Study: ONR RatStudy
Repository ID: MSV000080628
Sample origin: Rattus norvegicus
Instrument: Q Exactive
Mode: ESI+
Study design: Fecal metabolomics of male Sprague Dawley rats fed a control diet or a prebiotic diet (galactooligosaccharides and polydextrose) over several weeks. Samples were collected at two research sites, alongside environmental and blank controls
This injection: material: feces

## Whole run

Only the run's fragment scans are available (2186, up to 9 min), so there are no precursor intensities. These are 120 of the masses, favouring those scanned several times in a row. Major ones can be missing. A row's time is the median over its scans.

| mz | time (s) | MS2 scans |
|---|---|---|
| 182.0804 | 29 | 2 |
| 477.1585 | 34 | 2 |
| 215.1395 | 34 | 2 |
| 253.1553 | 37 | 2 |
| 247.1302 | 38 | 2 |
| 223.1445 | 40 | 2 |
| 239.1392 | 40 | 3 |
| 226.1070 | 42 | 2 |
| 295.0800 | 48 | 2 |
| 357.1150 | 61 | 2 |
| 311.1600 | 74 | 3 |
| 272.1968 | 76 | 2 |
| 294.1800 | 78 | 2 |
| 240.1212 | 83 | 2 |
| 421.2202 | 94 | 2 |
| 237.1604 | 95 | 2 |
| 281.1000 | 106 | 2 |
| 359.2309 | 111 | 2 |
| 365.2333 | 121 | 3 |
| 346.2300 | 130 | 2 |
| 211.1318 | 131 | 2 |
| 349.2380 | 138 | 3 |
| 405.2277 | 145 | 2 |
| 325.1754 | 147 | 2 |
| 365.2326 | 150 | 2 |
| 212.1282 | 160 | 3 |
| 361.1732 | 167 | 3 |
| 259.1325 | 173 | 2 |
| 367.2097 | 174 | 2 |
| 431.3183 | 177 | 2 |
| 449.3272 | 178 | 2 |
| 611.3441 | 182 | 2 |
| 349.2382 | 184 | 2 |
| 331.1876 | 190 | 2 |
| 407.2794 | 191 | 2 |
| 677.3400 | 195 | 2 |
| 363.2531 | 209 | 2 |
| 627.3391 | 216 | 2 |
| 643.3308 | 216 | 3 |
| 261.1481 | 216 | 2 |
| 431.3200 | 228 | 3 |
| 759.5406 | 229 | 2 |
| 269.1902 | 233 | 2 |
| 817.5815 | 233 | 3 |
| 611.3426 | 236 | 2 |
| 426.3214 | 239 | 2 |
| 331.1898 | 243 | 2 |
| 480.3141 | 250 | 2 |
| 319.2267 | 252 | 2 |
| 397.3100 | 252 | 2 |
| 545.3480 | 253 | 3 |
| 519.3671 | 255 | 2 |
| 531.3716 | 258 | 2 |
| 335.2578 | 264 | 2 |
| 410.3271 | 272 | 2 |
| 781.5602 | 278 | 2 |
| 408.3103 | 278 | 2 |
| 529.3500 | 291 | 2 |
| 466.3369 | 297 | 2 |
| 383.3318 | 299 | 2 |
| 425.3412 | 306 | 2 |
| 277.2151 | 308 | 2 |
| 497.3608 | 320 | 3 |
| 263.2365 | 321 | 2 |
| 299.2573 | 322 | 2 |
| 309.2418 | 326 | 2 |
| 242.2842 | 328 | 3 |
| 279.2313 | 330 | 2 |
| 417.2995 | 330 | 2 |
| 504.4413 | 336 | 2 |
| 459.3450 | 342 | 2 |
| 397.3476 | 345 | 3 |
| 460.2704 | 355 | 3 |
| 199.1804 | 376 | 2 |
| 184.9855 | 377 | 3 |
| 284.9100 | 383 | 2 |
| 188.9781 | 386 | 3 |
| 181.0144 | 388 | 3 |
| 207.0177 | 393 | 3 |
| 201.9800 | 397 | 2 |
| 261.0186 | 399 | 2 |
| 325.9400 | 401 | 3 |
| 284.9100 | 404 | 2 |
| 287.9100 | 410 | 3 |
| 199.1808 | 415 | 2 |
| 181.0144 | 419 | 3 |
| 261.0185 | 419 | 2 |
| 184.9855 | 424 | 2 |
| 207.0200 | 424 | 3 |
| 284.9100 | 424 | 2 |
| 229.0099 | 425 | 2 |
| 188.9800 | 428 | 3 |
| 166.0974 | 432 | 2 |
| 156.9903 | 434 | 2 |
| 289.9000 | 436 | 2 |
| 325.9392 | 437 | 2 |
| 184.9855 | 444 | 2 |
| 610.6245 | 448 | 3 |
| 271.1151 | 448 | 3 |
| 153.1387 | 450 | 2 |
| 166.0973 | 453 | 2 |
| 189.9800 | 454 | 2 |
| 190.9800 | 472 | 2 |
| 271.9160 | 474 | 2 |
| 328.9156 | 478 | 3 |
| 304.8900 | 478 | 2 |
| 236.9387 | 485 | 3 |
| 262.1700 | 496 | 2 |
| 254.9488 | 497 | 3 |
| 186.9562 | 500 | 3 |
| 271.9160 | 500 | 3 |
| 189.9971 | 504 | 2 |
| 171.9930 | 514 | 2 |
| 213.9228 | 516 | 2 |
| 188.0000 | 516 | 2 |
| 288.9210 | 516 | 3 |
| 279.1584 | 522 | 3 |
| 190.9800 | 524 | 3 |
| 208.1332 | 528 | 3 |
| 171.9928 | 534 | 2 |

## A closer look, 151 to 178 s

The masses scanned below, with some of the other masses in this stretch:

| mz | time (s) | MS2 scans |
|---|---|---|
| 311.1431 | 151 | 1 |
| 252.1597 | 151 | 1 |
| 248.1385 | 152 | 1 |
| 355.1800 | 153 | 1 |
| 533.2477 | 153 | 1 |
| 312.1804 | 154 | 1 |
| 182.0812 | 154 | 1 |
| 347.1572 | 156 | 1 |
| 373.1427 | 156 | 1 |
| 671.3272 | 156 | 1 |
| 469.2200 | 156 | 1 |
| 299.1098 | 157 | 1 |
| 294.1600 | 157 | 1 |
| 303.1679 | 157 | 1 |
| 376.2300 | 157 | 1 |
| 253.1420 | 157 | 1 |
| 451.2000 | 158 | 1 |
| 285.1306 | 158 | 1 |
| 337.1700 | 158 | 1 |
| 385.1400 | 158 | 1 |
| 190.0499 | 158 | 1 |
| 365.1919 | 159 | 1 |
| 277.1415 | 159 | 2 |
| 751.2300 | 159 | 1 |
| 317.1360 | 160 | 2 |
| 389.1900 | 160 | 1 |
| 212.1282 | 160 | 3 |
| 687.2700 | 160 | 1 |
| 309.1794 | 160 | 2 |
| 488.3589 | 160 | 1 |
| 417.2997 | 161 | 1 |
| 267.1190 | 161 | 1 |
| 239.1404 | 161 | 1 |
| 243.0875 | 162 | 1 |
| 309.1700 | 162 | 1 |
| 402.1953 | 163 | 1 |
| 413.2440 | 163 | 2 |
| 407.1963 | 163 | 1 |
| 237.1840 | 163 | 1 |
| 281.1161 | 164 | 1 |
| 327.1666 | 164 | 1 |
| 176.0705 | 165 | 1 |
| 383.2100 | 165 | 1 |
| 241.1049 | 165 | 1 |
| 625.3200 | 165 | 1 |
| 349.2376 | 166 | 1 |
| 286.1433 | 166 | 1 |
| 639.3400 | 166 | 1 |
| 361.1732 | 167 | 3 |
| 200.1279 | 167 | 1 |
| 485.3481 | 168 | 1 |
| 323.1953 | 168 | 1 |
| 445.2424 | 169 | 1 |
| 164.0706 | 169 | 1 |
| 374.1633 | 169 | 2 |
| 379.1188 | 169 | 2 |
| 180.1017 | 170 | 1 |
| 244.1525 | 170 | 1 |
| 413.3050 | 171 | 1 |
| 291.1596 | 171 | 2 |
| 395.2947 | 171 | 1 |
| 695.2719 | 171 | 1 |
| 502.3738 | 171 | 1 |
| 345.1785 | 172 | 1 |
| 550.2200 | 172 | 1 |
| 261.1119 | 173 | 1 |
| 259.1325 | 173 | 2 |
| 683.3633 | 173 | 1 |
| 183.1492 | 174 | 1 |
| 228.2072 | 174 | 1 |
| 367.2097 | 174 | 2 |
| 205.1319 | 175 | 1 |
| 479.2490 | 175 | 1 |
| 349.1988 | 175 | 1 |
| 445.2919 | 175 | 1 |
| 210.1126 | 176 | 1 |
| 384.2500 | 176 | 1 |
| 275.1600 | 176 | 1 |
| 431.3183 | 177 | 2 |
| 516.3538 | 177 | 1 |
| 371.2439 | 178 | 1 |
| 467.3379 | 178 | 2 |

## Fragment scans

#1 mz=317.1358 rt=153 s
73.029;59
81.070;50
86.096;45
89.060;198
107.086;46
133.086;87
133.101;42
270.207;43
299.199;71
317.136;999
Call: Low-mass fragments fit 133.101 C10H13+, 107.086 C8H11+, 89.060 C4H9O2+, 86.096 C5H12N+, 81.070 C6H9+, 73.029 C3H5O2+. Possible markers: 89.060 (polyethylene glycol unit), 86.096 (leucine or isoleucine immonium).

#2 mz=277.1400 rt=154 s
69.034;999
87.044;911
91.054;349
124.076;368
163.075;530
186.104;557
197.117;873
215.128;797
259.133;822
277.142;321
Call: Low-mass fragments fit 91.054 C7H7+, 87.044 C4H7O2+. Possible markers: 91.054 (benzyl or tropylium). Ranked ion formulas (unconfirmed): C11H21N2O6+ 0.27.

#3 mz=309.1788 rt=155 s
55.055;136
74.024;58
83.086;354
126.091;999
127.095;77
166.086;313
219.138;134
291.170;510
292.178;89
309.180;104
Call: Losses from the precursor: H2O to 291.170. Ranked ion formulas (unconfirmed): C16H25N2O4+ 0.79; C14H26N2NaO4+ 0.13. The first would be C16H24N2O4 as [M+H]+. Under C16H25N2O4+: fragments: 291.170 C16H23N2O3+, 219.138 C14H19O2+, 166.086 C9H12NO2+, 126.091 C7H12NO+, 83.086 C6H11+, 74.024 C2H4NO2+, 55.055 C4H7+.

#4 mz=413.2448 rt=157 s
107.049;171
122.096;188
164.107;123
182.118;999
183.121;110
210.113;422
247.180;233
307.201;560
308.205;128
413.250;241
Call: Ion formula probably C24H33N2O4+. A better scan would help confirm this.
Annotated peaks: m/z 307.201 C17H27N2O3+ loss of C7H6O; m/z 247.180 C15H23N2O+ loss of C9H10O3; m/z 210.113 C11H16NO3+; m/z 182.118 C10H16NO2+; m/z 164.107 C10H14NO+; m/z 122.096 C8H12N+; m/z 107.049 C7H7O+

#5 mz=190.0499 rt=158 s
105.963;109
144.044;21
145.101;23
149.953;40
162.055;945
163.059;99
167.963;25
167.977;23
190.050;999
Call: Tentatively Kynurenic acid, O=C(O)c1cc(=O)c2ccccc2[nH]1 or a related isomer (C10H7NO3, [M+H]+). Class: Quinolines and derivatives.
Annotated peaks: m/z 190.050 C10H8NO3+ precursor; m/z 162.055 C9H8NO2+ loss of CO
Candidates for C10H7NO3 [M+H]+, with the chance of each: Kynurenic acid, O=C(O)c1cc(=O)c2ccccc2[nH]1 (0.32); 8-hydroxy-2-quinolinecarboxylic acid, O=C(O)c1ccc2cccc(O)c2n1 (0.05); other (0.63)

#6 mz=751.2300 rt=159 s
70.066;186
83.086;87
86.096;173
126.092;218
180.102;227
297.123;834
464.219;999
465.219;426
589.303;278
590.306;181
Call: Low-mass fragments fit 86.096 C5H12N+, 83.086 C6H11+, 70.066 C4H8N+. Possible markers: 86.096 (leucine or isoleucine immonium), 70.066 (proline immonium).

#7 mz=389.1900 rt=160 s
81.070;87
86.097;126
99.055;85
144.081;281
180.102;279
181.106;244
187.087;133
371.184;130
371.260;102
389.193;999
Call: Low-mass fragments fit 144.081 C10H10N+, 99.055 C4H7N2O+, 86.097 C5H12N+, 81.070 C6H9+. Possible markers: 86.097 (leucine or isoleucine immonium).

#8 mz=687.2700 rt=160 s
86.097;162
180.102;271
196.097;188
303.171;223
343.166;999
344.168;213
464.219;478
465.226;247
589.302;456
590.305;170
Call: Ion formula probably C33H43N4O10S+.
Annotated peaks: m/z 589.302 C33H41N4O6+ loss of H2O4S; m/z 303.171 C17H23N2O3+; m/z 196.097 C10H14NO3+; m/z 180.102 C10H14NO2+; m/z 86.097 C5H12N+

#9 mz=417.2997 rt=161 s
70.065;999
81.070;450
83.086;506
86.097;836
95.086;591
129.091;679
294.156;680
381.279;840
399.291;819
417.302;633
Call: Losses from the precursor: H2O to 399.291, 2 H2O to 381.279. Low-mass fragments fit 95.086 C7H11+, 86.097 C5H12N+, 83.086 C6H11+, 81.070 C6H9+, 70.065 C4H8N+. Possible markers: 86.097 (leucine or isoleucine immonium), 70.065 (proline immonium).

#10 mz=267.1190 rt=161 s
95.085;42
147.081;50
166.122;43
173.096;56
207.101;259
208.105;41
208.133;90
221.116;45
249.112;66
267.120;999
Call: Ion formula probably C12H20NaO5+. A better scan would help confirm this.
Annotated peaks: m/z 267.120 C12H20NaO5+ precursor; m/z 249.112 C12H18NaO4+ loss of H2O; m/z 221.116 C11H18NaO3+ loss of CH2O2; m/z 207.101 C12H15O3+; m/z 173.096 C12H13O+; m/z 147.081 C10H11O+; m/z 95.085 C7H11+ loss of C5H9NaO5

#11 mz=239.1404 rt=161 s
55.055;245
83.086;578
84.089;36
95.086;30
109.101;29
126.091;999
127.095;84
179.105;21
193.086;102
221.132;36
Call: Likely formula C12H18N2O3 ([M+H]+, ion C12H19N2O3+).
Annotated peaks: m/z 193.086 C11H13O3+ loss of CH6N2; m/z 126.091 C7H12NO+ loss of C5H7NO2; m/z 83.086 C6H11+ loss of C6H8N2O3; m/z 55.055 C4H7+ loss of C8H12N2O3

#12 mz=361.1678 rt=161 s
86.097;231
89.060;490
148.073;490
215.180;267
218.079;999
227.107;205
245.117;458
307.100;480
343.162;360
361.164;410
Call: Low-mass fragments fit 89.060 C4H9O2+, 86.097 C5H12N+. Possible markers: 89.060 (polyethylene glycol unit), 86.097 (leucine or isoleucine immonium).

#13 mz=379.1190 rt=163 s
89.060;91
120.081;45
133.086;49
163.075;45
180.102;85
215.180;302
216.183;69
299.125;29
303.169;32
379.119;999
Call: Low-mass fragments fit 120.081 C8H10N+, 89.060 C4H9O2+. Possible markers: 89.060 (polyethylene glycol unit).

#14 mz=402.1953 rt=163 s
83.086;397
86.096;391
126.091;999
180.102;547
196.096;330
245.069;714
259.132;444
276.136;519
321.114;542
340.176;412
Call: Low-mass fragments fit 86.096 C5H12N+, 83.086 C6H11+. Possible markers: 86.096 (leucine or isoleucine immonium).

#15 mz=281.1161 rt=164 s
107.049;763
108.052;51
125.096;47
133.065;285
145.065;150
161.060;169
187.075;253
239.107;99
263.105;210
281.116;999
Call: Composition C18H17O3+; not identified further.
Annotated peaks: m/z 281.116 C18H17O3+ precursor; m/z 263.105 C18H15O2+ loss of H2O; m/z 239.107 C16H15O2+ loss of C2H2O; m/z 187.075 C12H11O2+ loss of C6H6O; m/z 161.060 C10H9O2+ loss of C8H8O; m/z 145.065 C10H9O+ loss of C8H8O2; m/z 133.065 C9H9O+ loss of C9H8O2; m/z 107.049 C7H7O+ loss of C11H10O2
Candidates, with the chance of each: Enterolactone, O=C1OCC(Cc2cccc(O)c2)C1Cc1cccc(O)c1 as [M+H-H2O]+ (0.24); O=CC(=Cc1ccc(O)cc1)CC=Cc1ccc(O)cc1 as [M+H]+ (0.09); other (0.67)

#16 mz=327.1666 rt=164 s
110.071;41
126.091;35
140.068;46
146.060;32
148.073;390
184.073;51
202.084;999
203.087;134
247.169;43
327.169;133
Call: Ion formula probably C17H24N2NaO3+.
Annotated peaks: m/z 327.169 C17H24N2NaO3+ precursor; m/z 247.169 C16H23O2+ loss of CHN2NaO; m/z 202.084 C10H13NNaO2+ loss of C7H11NO; m/z 148.073 C7H11NNaO+ loss of C10H13NO2; m/z 140.068 C5H11NNaO2+ loss of C12H13NO

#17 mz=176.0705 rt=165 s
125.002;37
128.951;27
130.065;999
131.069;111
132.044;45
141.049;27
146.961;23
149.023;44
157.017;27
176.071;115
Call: Likely formula C10H9NO2 ([M+H]+, ion C10H10NO2+). A better scan would help confirm this.
Annotated peaks: m/z 176.071 C10H10NO2+ precursor; m/z 132.044 C8H6NO+ loss of C2H4O; m/z 130.065 C9H8N+ loss of CH2O2
Candidates for C10H9NO2 [M+H]+, with the chance of each: Indole-3-acetic acid, O=C(O)Cc1c[nH]c2ccccc12 (0.34); 1,4-dihydroquinoline-4-carboxylic acid, O=C(O)C1C=CNc2ccccc21 (0.04); 2-(1H-isoindol-1-yl)acetic acid, O=C(O)CC1N=Cc2ccccc21 (0.03); other (0.59)

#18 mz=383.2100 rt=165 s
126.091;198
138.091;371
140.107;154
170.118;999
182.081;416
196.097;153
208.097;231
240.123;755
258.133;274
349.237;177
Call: Ranked ion formulas (unconfirmed): C18H31N4O3S+ 0.20.

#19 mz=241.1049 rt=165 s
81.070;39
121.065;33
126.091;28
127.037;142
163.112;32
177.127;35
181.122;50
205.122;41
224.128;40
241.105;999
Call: Low-mass fragments fit 81.070 C6H9+.

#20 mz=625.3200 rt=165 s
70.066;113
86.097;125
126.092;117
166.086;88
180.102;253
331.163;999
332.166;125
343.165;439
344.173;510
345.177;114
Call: Low-mass fragments fit 126.092 C7H12NO+, 86.097 C5H12N+, 70.066 C4H8N+.

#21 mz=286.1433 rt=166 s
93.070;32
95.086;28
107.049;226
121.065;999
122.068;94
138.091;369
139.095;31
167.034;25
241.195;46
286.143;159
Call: [M+H]+ of C17H19NO3; best candidate, uncertain: 3-(4-hydroxyphenyl)-N-[2-(4-hydroxyphenyl)ethyl]propanamide, O=C(CCc1ccc(O)cc1)NCCc1ccc(O)cc1. Class: Phenols.
Annotated peaks: m/z 286.143 C17H20NO3+ precursor; m/z 138.091 C8H12NO+ loss of C9H8O2; m/z 121.065 C8H9O+ loss of C9H11NO2; m/z 107.049 C7H7O+ loss of C10H13NO2
Candidates for C17H19NO3 [M+H]+, with the chance of each: 3-(4-hydroxyphenyl)-N-[2-(4-hydroxyphenyl)ethyl]propanamide, O=C(CCc1ccc(O)cc1)NCCc1ccc(O)cc1 (0.69); other (0.31)

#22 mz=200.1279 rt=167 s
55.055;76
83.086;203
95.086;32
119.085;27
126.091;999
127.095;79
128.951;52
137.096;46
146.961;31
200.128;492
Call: Likely formula C10H17NO3 ([M+H]+, ion C10H18NO3+).
Annotated peaks: m/z 200.128 C10H18NO3+ precursor; m/z 137.096 C9H13O+ loss of CH5NO2; m/z 126.091 C7H12NO+ loss of C3H6O2; m/z 83.086 C6H11+ loss of C4H7NO3; m/z 55.055 C4H7+ loss of C6H11NO3

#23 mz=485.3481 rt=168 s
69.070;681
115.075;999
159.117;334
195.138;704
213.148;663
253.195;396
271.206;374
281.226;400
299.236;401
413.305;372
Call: Low-mass fragments fit 159.117 C12H15+, 69.070 C5H9+. Ranked ion formulas (unconfirmed): C28H45N4O3+ 0.32.

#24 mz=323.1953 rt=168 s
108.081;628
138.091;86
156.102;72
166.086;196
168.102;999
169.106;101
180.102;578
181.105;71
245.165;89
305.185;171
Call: Ion formula probably C17H27N2O4+.
Annotated peaks: m/z 305.185 C17H25N2O3+ loss of H2O; m/z 245.165 C15H21N2O+ loss of C2H6O3; m/z 180.102 C10H14NO2+ loss of C7H13NO2; m/z 168.102 C9H14NO2+ loss of C8H13NO2; m/z 166.086 C9H12NO2+ loss of C8H15NO2; m/z 156.102 C8H14NO2+ loss of C9H13NO2; m/z 138.091 C8H12NO+ loss of C9H15NO3; m/z 108.081 C7H10N+

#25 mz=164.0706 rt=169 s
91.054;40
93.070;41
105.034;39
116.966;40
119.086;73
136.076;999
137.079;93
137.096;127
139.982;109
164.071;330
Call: Composition C9H10NO2+; not identified further. A better scan would help confirm this.
Annotated peaks: m/z 164.071 C9H10NO2+ precursor; m/z 136.076 C8H10NO+ loss of CO; m/z 93.070 C7H9+ loss of C2HNO2; m/z 91.054 C7H7+ loss of C2H3NO2
Candidates for C9H11NO3 [M+H-H2O]+, with the chance of each: Tyrosine, NC(Cc1ccc(O)cc1)C(=O)O (0.13); other (0.87)

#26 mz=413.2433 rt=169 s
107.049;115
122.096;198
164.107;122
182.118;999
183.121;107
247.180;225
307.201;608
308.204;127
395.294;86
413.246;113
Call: Ion formula probably C24H33N2O4+.
Annotated peaks: m/z 413.246 C24H33N2O4+ precursor; m/z 307.201 C17H27N2O3+ loss of C7H6O; m/z 247.180 C15H23N2O+ loss of C9H10O3; m/z 182.118 C10H16NO2+; m/z 164.107 C10H14NO+; m/z 122.096 C8H12N+; m/z 107.049 C7H7O+

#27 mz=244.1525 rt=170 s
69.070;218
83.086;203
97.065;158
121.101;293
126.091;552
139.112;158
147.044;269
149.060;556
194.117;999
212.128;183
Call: Composition C12H22NO4+; not identified further.
Annotated peaks: m/z 212.128 C11H18NO3+ loss of CH4O; m/z 194.117 C11H16NO2+; m/z 149.060 C9H9O2+; m/z 139.112 C9H15O+ loss of C3H7NO3; m/z 126.091 C7H12NO+ loss of C5H10O3; m/z 97.065 C6H9O+ loss of C6H13NO3; m/z 83.086 C6H11+ loss of C6H11NO4; m/z 69.070 C5H9+ loss of C7H13NO4

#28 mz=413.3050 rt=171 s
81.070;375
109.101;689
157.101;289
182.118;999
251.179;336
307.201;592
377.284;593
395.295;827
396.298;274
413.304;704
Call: Losses from the precursor: H2O to 395.295, 2 H2O to 377.284. Low-mass fragments fit 157.101 C12H13+, 109.101 C8H13+, 81.070 C6H9+.

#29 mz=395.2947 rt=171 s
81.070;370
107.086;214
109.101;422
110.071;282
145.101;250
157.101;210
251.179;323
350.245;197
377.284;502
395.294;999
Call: Composition C27H39O2+; not identified further. Class: Steroids and steroid derivatives.
Annotated peaks: m/z 395.294 C27H39O2+ precursor; m/z 377.284 C27H37O+ loss of H2O; m/z 251.179 C19H23+ loss of C8H16O2; m/z 157.101 C12H13+; m/z 145.101 C11H13+; m/z 109.101 C8H13+; m/z 107.086 C8H11+; m/z 81.070 C6H9+

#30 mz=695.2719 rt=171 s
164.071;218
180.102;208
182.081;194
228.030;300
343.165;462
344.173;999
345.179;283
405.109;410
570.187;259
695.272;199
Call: Unknown.

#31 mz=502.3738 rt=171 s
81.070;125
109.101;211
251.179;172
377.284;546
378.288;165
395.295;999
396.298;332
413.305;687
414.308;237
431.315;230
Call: Likely formula C27H48O7 ([M+NH4]+, ion C27H52NO7+).

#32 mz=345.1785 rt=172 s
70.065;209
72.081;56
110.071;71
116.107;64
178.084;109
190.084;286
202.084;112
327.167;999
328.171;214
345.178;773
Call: Ion formula probably C14H25N4O6+. The call may need more than this one scan.
Annotated peaks: m/z 345.178 C14H25N4O6+ precursor; m/z 327.167 C14H23N4O5+ loss of H2O; m/z 116.107 C6H14NO+; m/z 110.071 C5H8N3+; m/z 72.081 C4H10N+; m/z 70.065 C4H8N+

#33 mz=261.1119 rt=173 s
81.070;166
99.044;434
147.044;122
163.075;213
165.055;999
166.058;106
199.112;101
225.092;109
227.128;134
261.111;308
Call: Composition C15H17O4+; not identified further.
Annotated peaks: m/z 261.111 C15H17O4+ precursor; m/z 225.092 C15H13O2+ loss of 2 H2O; m/z 199.112 C14H15O+ loss of CH2O3; m/z 165.055 C9H9O3+ loss of C6H8O; m/z 163.075 C10H11O2+ loss of C5H6O2; m/z 147.044 C9H7O2+ loss of C6H10O2; m/z 99.044 C5H7O2+ loss of C10H10O2; m/z 81.070 C6H9+ loss of C9H8O4

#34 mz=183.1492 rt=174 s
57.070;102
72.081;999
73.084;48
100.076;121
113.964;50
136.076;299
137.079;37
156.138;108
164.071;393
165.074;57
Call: Likely formula C10H18N2O ([M+H]+, ion C10H19N2O+).
Annotated peaks: m/z 156.138 C9H18NO+ loss of HCN; m/z 100.076 C5H10NO+ loss of C5H9N; m/z 72.081 C4H10N+ loss of C6H9NO; m/z 57.070 C4H9+ loss of C6H10N2O

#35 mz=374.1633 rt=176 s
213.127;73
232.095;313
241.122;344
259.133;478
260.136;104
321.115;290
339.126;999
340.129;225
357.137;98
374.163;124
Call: Likely formula C17H24O6S ([M+NH4]+, ion C17H28NO6S+).
Annotated peaks: m/z 374.163 C17H28NO6S+ precursor; m/z 357.137 C17H25O6S+ loss of NH3; m/z 339.126 C17H23O5S+ loss of H2O + NH3; m/z 321.115 C17H21O4S+ loss of 2 H2O + NH3; m/z 259.133 C16H19O3+; m/z 241.122 C16H17O2+; m/z 213.127 C15H17O+

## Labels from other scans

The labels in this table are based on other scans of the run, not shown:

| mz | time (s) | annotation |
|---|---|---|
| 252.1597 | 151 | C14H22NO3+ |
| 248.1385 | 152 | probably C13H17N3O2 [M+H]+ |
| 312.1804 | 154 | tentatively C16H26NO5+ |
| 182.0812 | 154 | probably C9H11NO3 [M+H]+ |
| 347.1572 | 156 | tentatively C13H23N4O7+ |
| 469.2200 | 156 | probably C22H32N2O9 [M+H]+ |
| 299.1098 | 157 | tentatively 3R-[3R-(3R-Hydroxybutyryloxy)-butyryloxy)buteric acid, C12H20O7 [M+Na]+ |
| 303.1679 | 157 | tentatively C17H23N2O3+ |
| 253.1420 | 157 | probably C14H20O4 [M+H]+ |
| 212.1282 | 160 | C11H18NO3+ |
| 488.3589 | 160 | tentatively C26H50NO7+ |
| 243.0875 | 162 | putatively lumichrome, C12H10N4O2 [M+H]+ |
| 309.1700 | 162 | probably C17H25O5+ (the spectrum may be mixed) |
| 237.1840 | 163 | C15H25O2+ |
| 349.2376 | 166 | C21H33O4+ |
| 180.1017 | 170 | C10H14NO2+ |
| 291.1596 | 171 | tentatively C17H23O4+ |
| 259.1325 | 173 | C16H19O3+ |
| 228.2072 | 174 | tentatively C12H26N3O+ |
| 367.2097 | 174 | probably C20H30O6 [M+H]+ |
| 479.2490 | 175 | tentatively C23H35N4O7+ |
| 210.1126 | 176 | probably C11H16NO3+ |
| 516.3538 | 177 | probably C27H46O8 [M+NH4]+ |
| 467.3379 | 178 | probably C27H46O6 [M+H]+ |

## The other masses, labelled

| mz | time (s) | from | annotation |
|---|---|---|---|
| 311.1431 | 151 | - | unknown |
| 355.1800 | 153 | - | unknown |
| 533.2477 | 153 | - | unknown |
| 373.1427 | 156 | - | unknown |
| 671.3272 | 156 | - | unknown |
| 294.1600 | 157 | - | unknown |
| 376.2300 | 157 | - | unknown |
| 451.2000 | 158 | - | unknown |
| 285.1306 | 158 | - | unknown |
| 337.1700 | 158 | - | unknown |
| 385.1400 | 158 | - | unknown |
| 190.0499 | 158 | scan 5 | tentatively Kynurenic acid or an isomer, C10H7NO3 [M+H]+ |
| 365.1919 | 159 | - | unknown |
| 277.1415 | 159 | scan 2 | unknown |
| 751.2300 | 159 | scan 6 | unknown |
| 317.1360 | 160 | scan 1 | unknown |
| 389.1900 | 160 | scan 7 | unknown |
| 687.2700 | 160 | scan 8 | tentatively C33H43N4O10S+ |
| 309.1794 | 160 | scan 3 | unknown |
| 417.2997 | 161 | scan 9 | unknown |
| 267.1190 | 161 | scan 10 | tentatively C12H20NaO5+ |
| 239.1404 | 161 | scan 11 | probably C12H18N2O3 [M+H]+ |
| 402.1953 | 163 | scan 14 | unknown |
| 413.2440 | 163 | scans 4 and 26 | tentatively C24H33N2O4+ |
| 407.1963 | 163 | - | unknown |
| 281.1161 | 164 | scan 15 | C18H17O3+ |
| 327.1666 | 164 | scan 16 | tentatively C17H24N2NaO3+ |
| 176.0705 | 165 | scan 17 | probably C10H9NO2 [M+H]+ |
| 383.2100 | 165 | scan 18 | unknown |
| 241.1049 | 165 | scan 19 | unknown |
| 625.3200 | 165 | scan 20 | unknown |
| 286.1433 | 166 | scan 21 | tentatively 3-(4-hydroxyphenyl)-N-[2-(4-hydroxyphenyl)ethyl]propanamide, C17H19NO3 [M+H]+ |
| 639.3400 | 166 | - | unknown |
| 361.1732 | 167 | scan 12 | unknown |
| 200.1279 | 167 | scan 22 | probably C10H17NO3 [M+H]+ |
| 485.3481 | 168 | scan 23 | unknown |
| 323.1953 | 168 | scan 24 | tentatively C17H27N2O4+ |
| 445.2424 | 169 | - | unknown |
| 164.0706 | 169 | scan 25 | probably C9H10NO2+ |
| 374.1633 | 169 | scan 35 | probably C17H24O6S [M+NH4]+ |
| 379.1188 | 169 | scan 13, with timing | probably [M+Na]+ of the molecule that gives 374.1633 (C17H24O6S) |
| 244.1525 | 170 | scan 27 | C12H22NO4+ |
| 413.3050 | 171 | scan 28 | unknown |
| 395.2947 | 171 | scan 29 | C27H39O2+ |
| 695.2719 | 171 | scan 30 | unknown |
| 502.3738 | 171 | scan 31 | probably C27H48O7 [M+NH4]+ |
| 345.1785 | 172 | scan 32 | tentatively C14H25N4O6+ |
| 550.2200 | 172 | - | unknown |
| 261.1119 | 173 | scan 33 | C15H17O4+ |
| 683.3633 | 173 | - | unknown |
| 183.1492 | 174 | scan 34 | probably C10H18N2O [M+H]+ |
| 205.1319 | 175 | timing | probably [M+Na]+ of the molecule that gives 183.1492 (C10H18N2O) |
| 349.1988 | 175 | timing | probably [M+H-H2O]+ of the molecule that gives 367.2097 (C20H30O6) |
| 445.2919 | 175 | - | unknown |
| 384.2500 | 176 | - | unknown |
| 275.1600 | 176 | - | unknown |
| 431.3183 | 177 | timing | probably [M+H-2H2O]+ of the molecule that gives 467.3379 (C27H46O6) |
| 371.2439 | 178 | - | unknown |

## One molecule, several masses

- At 169 s, 2 masses probably come from one molecule, C17H24O6S: 374.1633 [M+NH4]+ and 379.1188 [M+Na]+.
- At 174 s, 2 masses probably come from one molecule, C10H18N2O: 183.1492 [M+H]+ and 205.1319 [M+Na]+.
- At 174 s, 2 masses probably come from one molecule, C20H30O6: 367.2097 [M+H]+ and 349.1988 [M+H-H2O]+.
- At 178 s, 2 masses probably come from one molecule, C27H46O6: 467.3379 [M+H]+ and 431.3183 [M+H-2H2O]+.